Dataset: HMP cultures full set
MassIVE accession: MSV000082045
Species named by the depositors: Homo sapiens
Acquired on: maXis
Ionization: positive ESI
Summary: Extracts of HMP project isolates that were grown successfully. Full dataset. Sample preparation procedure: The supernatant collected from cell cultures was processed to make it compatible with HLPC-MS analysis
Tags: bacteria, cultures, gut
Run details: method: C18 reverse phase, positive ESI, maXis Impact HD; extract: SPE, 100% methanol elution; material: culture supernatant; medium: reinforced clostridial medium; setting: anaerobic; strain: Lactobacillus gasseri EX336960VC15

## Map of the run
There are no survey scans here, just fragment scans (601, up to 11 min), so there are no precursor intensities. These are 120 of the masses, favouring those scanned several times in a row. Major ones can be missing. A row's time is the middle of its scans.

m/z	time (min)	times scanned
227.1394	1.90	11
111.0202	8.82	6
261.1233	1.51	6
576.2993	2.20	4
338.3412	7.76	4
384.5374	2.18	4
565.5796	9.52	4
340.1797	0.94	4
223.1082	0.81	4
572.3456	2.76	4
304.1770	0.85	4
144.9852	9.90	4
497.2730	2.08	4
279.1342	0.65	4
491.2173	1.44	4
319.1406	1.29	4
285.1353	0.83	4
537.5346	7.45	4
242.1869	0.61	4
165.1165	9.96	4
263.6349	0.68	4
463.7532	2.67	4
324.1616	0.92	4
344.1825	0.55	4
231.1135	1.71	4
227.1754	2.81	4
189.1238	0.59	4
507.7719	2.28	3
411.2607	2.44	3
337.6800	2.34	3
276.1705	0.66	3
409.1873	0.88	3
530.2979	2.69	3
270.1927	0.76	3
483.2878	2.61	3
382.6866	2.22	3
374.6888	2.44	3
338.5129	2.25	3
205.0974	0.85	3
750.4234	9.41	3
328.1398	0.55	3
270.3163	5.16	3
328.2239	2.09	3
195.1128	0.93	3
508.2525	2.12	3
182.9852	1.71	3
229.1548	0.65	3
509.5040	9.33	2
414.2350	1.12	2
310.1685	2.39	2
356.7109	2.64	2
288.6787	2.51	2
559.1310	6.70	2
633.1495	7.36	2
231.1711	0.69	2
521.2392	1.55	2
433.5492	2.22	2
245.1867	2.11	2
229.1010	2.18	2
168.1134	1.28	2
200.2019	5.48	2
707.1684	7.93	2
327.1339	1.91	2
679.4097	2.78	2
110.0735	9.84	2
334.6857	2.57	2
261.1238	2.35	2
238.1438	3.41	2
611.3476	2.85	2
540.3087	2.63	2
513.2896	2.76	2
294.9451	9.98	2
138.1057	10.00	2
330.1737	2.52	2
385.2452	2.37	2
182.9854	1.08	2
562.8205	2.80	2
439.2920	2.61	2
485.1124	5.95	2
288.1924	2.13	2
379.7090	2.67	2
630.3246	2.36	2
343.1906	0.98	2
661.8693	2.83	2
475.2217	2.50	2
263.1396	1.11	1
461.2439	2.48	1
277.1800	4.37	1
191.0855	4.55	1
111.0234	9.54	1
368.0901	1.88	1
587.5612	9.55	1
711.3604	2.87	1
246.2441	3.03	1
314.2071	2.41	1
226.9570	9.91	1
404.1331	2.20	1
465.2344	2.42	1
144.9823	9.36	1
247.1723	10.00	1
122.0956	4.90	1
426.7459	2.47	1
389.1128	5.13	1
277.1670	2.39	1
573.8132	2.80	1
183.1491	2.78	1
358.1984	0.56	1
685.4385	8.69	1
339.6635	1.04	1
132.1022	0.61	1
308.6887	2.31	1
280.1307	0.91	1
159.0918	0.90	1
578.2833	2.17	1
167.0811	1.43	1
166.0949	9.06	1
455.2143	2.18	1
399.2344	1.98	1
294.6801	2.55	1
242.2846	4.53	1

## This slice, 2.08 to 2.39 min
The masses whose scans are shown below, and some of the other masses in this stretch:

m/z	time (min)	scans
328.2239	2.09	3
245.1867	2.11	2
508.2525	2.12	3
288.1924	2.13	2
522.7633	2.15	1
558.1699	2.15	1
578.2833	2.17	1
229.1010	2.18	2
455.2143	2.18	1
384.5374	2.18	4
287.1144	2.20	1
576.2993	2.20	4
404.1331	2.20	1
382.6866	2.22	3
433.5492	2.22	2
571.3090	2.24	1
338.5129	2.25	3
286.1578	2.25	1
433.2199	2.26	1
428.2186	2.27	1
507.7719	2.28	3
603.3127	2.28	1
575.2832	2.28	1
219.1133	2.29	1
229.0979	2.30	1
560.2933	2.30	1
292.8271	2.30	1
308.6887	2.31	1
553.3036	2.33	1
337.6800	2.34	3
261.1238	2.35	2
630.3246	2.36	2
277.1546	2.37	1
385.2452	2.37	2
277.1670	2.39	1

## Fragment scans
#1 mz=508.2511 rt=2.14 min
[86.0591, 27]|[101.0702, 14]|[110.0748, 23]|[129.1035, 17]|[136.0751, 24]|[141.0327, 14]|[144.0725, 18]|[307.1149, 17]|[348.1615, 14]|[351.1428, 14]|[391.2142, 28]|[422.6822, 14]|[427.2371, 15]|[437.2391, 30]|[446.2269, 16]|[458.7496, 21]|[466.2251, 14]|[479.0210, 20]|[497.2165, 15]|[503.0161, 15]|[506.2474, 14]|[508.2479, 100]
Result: Likely formula C22H33N7O7 ([M+H]+, ion C22H34N7O7+). This scan alone may not settle the call.
Structure candidates for C22H33N7O7 [M+H]+, most likely first: CCC(C)C(NC(=O)CNC(=O)C1CCC(=O)N1)C(=O)NC(Cc1cnc[nH]1)C(=O)NC(C)C(=O)O (in silico), p=17%; not listed, p=83%
Peaks: 508.2479: C22H34N7O7+ (precursor); 446.2269: C21H30N6O5+•; 437.2391: C21H33N4O6+; 391.2142: C14H29N7O6+•; 348.1615: C11H22N7O6+; 136.0751: C8H10NO+; 101.0702: C4H9N2O+; 86.0591: C4H8NO+

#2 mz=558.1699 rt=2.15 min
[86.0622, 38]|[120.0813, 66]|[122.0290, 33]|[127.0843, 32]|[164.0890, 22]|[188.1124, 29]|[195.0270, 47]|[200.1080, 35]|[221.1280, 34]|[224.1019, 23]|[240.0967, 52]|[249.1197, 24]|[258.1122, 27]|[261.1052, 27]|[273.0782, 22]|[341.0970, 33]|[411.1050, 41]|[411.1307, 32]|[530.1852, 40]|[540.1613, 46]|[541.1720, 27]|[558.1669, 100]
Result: Likely formula C22H31N5O8S2 ([M+H]+, ion C22H32N5O8S2+). This scan alone may not settle the call.
Peaks: 558.1669: C22H32N5O8S2+ (precursor); 540.1613: C22H30N5O7S2+; 411.1050: C18H23N2O5S2+; 240.0967: C10H14N3O4+; 224.1019: C10H14N3O3+; 221.1280: C12H17N2O2+; 200.1080: C13H14NO+; 195.0270: C13H7S+

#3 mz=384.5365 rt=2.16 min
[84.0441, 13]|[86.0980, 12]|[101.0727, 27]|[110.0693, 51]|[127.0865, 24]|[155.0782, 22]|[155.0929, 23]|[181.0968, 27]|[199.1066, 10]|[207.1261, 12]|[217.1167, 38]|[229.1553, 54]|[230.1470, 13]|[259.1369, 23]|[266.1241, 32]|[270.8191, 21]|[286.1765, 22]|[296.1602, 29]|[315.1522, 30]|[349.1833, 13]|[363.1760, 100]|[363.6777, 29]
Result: Low-mass fragments fit 84.0441 C4H6NO+.

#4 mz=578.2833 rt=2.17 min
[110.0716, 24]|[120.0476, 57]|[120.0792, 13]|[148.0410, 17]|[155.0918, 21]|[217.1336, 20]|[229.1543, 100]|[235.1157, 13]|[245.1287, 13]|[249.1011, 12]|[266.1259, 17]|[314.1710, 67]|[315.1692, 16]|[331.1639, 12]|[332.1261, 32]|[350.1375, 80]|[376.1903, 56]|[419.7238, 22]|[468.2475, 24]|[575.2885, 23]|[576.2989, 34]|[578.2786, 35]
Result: Likely formula C24H43N5O9S ([M+H]+, ion C24H44N5O9S+).
Structure candidates for C24H43N5O9S [M+H]+, most likely first: CC(C)CC(NC(=O)C1CCCN1C(=O)C(CCS(C)=O)NC(=O)C(NC(=O)C(N)C(C)O)C(C)O)C(=O)O (in silico), p=7%; CCC(C)C(NC(=O)C1CCCN1C(=O)C(CCS(C)=O)NC(=O)C(NC(=O)C(N)C(C)O)C(C)O)C(=O)O (in silico), p=3%; not listed, p=90%
Peaks: 578.2786: C24H44N5O9S+ (precursor); 376.1903: C16H30N3O5S+; 350.1375: C13H24N3O6S+; 332.1261: C13H22N3O5S+; 331.1639: C10H27N4O6S+; 314.1710: C14H24N3O5+; 245.1287: C14H17N2O2+; 229.1543: C11H21N2O3+; 217.1336: C13H17N2O+; 155.0918: C6H11N4O+; 120.0476: C4H10NOS+; 110.0716: C5H8N3+

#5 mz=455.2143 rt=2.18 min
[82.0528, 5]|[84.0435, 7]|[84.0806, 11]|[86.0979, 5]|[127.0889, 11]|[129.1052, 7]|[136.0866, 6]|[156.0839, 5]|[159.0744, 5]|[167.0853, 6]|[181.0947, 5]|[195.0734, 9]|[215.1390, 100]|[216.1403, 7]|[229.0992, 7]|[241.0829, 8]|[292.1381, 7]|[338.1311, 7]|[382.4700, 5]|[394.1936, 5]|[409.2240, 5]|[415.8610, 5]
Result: Best ion formula, uncertain: C20H31N4O8+.
Peaks: 292.1381: C12H22NO7+; 241.0829: C10H13N2O5+; 229.0992: C18H13+; 215.1390: C10H19N2O3+; 167.0853: C13H11+; 136.0866: C7H10N3+; 84.0806: C5H10N+; 84.0435: C4H6NO+

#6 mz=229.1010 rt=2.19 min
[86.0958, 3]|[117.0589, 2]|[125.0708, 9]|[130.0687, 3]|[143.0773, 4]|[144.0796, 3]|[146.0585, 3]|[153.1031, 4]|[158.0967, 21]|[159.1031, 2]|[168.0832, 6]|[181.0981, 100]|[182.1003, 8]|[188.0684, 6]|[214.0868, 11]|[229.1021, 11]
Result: [M+H]+ of C10H16N2O2S; a weak lead is cyclo(methionylpropyl), CSCCC1NC(=O)C2CCCN2C1=O or something close to it. Class: Carboxylic acids and derivatives.
Peaks: 229.1021: C10H17N2O2S+ (precursor); 181.0981: C9H13N2O2+; 168.0832: C9H14NS+; 125.0708: C6H9N2O+

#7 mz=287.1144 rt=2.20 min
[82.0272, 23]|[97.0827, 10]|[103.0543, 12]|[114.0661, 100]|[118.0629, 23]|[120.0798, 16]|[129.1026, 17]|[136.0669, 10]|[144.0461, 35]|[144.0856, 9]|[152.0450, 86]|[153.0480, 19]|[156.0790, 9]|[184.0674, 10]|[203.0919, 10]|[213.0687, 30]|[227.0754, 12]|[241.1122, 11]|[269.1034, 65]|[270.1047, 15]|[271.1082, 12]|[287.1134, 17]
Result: Likely formula C14H14N4O3 ([M+H]+, ion C14H15N4O3+).
Peaks: 287.1134: C14H15N4O3+ (precursor); 269.1034: C14H13N4O2+; 203.0919: C10H11N4O+; 152.0450: C6H6N3O2+; 114.0661: C4H8N3O+; 103.0543: C8H7+

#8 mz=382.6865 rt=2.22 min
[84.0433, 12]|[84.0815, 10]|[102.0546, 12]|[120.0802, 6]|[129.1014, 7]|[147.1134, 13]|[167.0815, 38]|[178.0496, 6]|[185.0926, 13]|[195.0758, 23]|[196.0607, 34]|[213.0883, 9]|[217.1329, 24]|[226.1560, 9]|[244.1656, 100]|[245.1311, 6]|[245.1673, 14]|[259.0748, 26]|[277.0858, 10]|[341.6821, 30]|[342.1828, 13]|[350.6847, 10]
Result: Low-mass fragments fit 102.0546 C4H8NO2+, 84.0815 C5H10N+.

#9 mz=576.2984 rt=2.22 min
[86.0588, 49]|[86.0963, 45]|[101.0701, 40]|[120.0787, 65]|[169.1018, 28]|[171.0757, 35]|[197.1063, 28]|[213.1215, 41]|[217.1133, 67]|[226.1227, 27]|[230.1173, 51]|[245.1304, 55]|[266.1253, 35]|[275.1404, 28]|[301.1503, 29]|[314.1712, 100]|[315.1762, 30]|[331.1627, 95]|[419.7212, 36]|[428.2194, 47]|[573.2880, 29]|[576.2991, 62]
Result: Low-mass fragments fit 169.1018 C13H13+, 101.0701 C4H9N2O+, 86.0963 C5H12N+, 86.0588 C4H8NO+.

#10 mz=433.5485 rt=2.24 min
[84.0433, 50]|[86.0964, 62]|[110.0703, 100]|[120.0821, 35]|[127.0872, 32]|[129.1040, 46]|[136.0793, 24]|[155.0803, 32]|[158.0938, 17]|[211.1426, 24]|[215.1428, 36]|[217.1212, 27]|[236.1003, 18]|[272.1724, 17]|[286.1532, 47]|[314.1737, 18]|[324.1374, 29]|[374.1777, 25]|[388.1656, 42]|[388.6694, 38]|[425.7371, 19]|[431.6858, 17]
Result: Low-mass fragments fit 127.0872 C6H11N2O+, 86.0964 C5H12N+.

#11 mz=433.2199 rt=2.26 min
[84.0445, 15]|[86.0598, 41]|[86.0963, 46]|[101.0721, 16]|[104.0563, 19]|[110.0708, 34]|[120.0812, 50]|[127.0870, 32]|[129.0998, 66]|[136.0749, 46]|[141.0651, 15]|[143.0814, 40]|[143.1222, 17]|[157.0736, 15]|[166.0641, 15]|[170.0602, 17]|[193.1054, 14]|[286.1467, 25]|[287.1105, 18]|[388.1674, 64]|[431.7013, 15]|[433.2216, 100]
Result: Likely formula C20H28N6O5 ([M+H]+, ion C20H29N6O5+). This scan alone may not settle the call.
Structure candidates, most likely first: N=C(N)NCCCC(NC(=O)C1CCC(=O)N1)C(=O)NC(Cc1ccccc1)C(=O)O as [M+H]+ (in silico), p=11%; Glu-Arg-Phe, NC(N)=NCCCC(NC(=O)C(N)CCC(=O)O)C(=O)NC(Cc1ccccc1)C(=O)O as [M+H-H2O]+, p=3%; not listed, p=86%
Peaks: 433.2216: C20H29N6O5+ (precursor); 287.1105: C9H15N6O5+; 170.0602: C11H8NO+; 166.0641: C12H8N+; 143.0814: C6H11N2O2+; 141.0651: C6H9N2O2+; 136.0749: C8H10NO+; 127.0870: C6H11N2O+; 110.0708: C5H8N3+; 86.0963: C5H12N+; 86.0598: C4H8NO+; 84.0445: C4H6NO+

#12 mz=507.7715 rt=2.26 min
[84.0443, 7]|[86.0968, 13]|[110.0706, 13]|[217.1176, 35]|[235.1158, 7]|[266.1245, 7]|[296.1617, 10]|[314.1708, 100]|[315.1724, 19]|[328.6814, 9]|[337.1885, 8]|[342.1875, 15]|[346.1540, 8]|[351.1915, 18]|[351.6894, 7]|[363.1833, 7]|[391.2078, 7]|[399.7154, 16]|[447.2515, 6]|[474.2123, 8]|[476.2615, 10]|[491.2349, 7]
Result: Low-mass fragments fit 86.0968 C5H12N+, 84.0443 C4H6NO+.

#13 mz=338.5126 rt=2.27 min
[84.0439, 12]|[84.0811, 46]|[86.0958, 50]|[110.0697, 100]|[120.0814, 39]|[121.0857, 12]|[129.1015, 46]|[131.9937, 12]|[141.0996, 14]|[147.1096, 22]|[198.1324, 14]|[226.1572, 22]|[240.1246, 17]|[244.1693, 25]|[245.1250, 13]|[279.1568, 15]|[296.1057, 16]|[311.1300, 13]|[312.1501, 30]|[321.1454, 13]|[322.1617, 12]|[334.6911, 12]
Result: Low-mass fragments fit 86.0958 C5H12N+, 84.0811 C5H10N+, 84.0439 C4H6NO+.

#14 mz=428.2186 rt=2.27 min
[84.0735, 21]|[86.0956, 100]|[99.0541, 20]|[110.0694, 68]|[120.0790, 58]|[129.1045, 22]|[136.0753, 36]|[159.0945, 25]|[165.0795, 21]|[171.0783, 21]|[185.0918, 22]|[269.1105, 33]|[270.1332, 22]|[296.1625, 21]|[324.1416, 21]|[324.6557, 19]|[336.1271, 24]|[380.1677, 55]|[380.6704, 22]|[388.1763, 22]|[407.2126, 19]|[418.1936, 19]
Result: Best ion formula, uncertain: C23H30N3O5+.

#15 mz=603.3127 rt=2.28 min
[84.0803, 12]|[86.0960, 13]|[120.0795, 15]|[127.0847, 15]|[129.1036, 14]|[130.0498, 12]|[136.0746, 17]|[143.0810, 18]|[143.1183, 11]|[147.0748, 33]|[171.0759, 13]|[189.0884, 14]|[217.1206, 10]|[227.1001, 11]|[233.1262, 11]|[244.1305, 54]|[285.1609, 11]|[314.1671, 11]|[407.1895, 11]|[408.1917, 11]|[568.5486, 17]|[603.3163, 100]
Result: Likely formula C29H42N6O8 ([M+H]+, ion C29H43N6O8+). This scan alone may not settle the call.
Structure candidates for C29H42N6O8 [M+H]+, most likely first: CC(C)C(N)C(=O)N1CCCC1C(=O)NC(Cc1ccc(O)cc1)C(=O)N1CCCC1C(=O)NC(CCC(N)=O)C(=O)O, p=27%; CC(C)C(NC(=O)C1CCCN1)C(=O)NC(Cc1ccc(O)cc1)C(=O)NC(CCC(N)=O)C(=O)N1CCCC1C(=O)O (in silico), p=3%; not listed, p=70%
Peaks: 603.3163: C29H43N6O8+ (precursor); 408.1917: C23H26N3O4+; 285.1609: C17H21N2O2+; 189.0884: C8H9N6+; 171.0759: C7H11N2O3+; 143.1183: C7H15N2O+; 143.0810: C6H11N2O2+; 136.0746: C8H10NO+; 130.0498: C5H8NO3+; 86.0960: C5H12N+; 84.0803: C5H10N+

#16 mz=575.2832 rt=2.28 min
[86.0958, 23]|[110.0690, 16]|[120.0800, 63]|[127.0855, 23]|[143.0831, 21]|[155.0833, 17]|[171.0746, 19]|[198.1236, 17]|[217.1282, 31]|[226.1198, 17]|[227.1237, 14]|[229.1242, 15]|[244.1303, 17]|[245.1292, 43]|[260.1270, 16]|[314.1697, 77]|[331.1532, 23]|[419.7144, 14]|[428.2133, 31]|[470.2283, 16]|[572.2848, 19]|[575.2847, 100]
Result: [M+H]+ of C27H38N6O8; a weak lead is NC(=O)CCC(NC(=O)C1CCCN1C(=O)C1CCCN1C(=O)C(N)Cc1ccccc1)C(=O)NC(CO)C(=O)O or something close to it. Class: Polypeptides. This scan alone may not settle the call.
Peaks: 575.2847: C27H39N6O8+ (precursor); 470.2283: C25H32N3O6+; 428.2133: C18H30N5O7+; 314.1697: C14H24N3O5+; 260.1270: C15H18NO3+; 245.1292: C14H17N2O2+; 217.1282: C8H17N4O3+; 198.1236: C9H16N3O2+; 171.0746: C5H9N5O2+•; 127.0855: C6H11N2O+; 86.0958: C5H12N+

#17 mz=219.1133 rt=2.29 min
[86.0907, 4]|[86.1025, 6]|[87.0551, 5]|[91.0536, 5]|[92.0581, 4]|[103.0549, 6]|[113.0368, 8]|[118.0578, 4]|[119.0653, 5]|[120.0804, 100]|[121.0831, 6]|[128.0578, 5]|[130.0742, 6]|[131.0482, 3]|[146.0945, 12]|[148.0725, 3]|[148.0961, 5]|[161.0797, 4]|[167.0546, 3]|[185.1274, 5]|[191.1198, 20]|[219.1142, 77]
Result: Likely formula C12H14N2O2 ([M+H]+, ion C12H15N2O2+). Class: Carboxylic acids and derivatives. This scan alone may not settle the call.
Structure candidates for C12H14N2O2 [M+H]+, most likely first: Cyclo(L-Phe-Ala), CC1NC(=O)C(Cc2ccccc2)NC1=O, p=47%; not listed, p=53%
Peaks: 219.1142: C12H15N2O2+ (precursor); 103.0549: C8H7+; 91.0536: C7H7+; 87.0551: C3H7N2O+

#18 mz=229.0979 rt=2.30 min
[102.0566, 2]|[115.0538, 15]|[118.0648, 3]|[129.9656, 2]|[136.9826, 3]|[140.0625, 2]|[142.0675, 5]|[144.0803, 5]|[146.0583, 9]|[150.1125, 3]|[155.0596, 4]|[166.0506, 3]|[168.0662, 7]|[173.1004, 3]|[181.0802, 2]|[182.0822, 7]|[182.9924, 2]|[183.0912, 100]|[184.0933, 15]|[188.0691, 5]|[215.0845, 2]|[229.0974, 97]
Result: [M+H]+ of C13H12N2O2, probably CC1=NC(C(=O)O)Cc2c1[nH]c1ccccc21.
Structure candidates for C13H12N2O2 [M+H]+, most likely first: CC1=NC(C(=O)O)Cc2c1[nH]c1ccccc21, p=70%; not listed, p=30%
Peaks: 229.0974: C13H13N2O2+ (precursor); 188.0691: C11H10NO2+; 183.0912: C12H11N2+; 144.0803: C10H10N+; 115.0538: C9H7+

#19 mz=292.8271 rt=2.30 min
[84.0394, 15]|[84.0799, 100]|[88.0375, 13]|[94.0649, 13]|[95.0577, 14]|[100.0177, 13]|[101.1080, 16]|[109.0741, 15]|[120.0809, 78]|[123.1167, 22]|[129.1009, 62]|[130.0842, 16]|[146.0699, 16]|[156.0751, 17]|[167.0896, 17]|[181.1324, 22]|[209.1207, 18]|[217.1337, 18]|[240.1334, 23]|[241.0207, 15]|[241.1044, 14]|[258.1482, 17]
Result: Low-mass fragments fit 84.0799 C5H10N+.

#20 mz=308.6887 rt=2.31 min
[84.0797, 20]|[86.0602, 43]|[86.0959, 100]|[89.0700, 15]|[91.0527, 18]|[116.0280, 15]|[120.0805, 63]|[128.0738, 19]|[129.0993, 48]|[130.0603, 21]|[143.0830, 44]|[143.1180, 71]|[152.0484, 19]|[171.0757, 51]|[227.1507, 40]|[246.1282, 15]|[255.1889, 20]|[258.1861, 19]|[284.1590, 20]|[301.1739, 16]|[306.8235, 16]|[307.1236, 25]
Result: Low-mass fragments fit 89.0700 C3H9N2O+, 86.0959 C5H12N+, 86.0602 C4H8NO+, 84.0797 C5H10N+.

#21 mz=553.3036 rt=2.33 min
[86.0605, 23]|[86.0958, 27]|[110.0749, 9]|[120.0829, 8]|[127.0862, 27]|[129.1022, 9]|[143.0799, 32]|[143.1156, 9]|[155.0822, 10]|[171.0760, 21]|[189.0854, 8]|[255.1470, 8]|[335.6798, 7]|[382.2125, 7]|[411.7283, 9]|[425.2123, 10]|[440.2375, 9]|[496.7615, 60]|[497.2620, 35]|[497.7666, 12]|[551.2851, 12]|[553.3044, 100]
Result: Low-mass fragments fit 86.0958 C5H12N+, 86.0605 C4H8NO+.

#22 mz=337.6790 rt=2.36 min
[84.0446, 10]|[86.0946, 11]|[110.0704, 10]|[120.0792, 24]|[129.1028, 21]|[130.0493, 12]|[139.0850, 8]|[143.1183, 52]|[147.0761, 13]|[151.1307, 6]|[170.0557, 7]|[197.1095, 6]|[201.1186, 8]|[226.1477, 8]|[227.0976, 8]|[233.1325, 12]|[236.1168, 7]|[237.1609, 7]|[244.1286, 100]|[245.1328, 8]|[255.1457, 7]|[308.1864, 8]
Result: Low-mass fragments fit 130.0493 C5H8NO3+, 129.1028 C6H13N2O+, 84.0446 C4H6NO+.

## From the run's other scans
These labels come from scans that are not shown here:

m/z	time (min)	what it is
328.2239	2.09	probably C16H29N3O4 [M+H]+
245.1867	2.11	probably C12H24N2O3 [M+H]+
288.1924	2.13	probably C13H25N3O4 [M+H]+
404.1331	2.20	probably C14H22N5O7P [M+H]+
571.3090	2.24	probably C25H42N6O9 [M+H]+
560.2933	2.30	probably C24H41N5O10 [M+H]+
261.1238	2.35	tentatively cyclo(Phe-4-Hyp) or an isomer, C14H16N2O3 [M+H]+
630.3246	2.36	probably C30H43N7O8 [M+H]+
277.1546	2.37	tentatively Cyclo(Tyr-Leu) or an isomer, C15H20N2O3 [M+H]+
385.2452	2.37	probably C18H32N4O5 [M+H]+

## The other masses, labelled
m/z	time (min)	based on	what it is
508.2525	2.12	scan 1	probably C22H33N7O7 [M+H]+
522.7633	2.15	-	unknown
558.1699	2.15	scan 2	probably C22H31N5O8S2 [M+H]+
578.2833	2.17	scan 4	probably C24H43N5O9S [M+H]+
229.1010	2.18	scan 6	tentatively cyclo(methionylpropyl) or an isomer, C10H16N2O2S [M+H]+
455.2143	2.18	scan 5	tentatively C20H31N4O8+
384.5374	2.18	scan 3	unknown
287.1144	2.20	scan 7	probably C14H14N4O3 [M+H]+
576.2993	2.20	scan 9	unknown
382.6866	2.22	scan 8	unknown
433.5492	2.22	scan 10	unknown
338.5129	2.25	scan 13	unknown
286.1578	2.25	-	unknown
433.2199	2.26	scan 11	probably C20H28N6O5 [M+H]+
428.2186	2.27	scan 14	tentatively C23H30N3O5+
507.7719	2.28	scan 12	unknown
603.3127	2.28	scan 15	probably C29H42N6O8 [M+H]+
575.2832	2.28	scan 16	tentatively NC(=O)CCC(NC(=O)C1CCCN1C(=O)C1CCCN1C(=O)C(N)Cc1ccccc1)C(=O)NC(CO)C(=O)O or an isomer, C27H38N6O8 [M+H]+
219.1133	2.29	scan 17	probably C12H14N2O2 [M+H]+
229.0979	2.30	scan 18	likely CC1=NC(C(=O)O)Cc2c1[nH]c1ccccc21, C13H12N2O2 [M+H]+
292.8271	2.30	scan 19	unknown
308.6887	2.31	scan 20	unknown
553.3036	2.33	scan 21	unknown
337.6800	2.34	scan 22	unknown
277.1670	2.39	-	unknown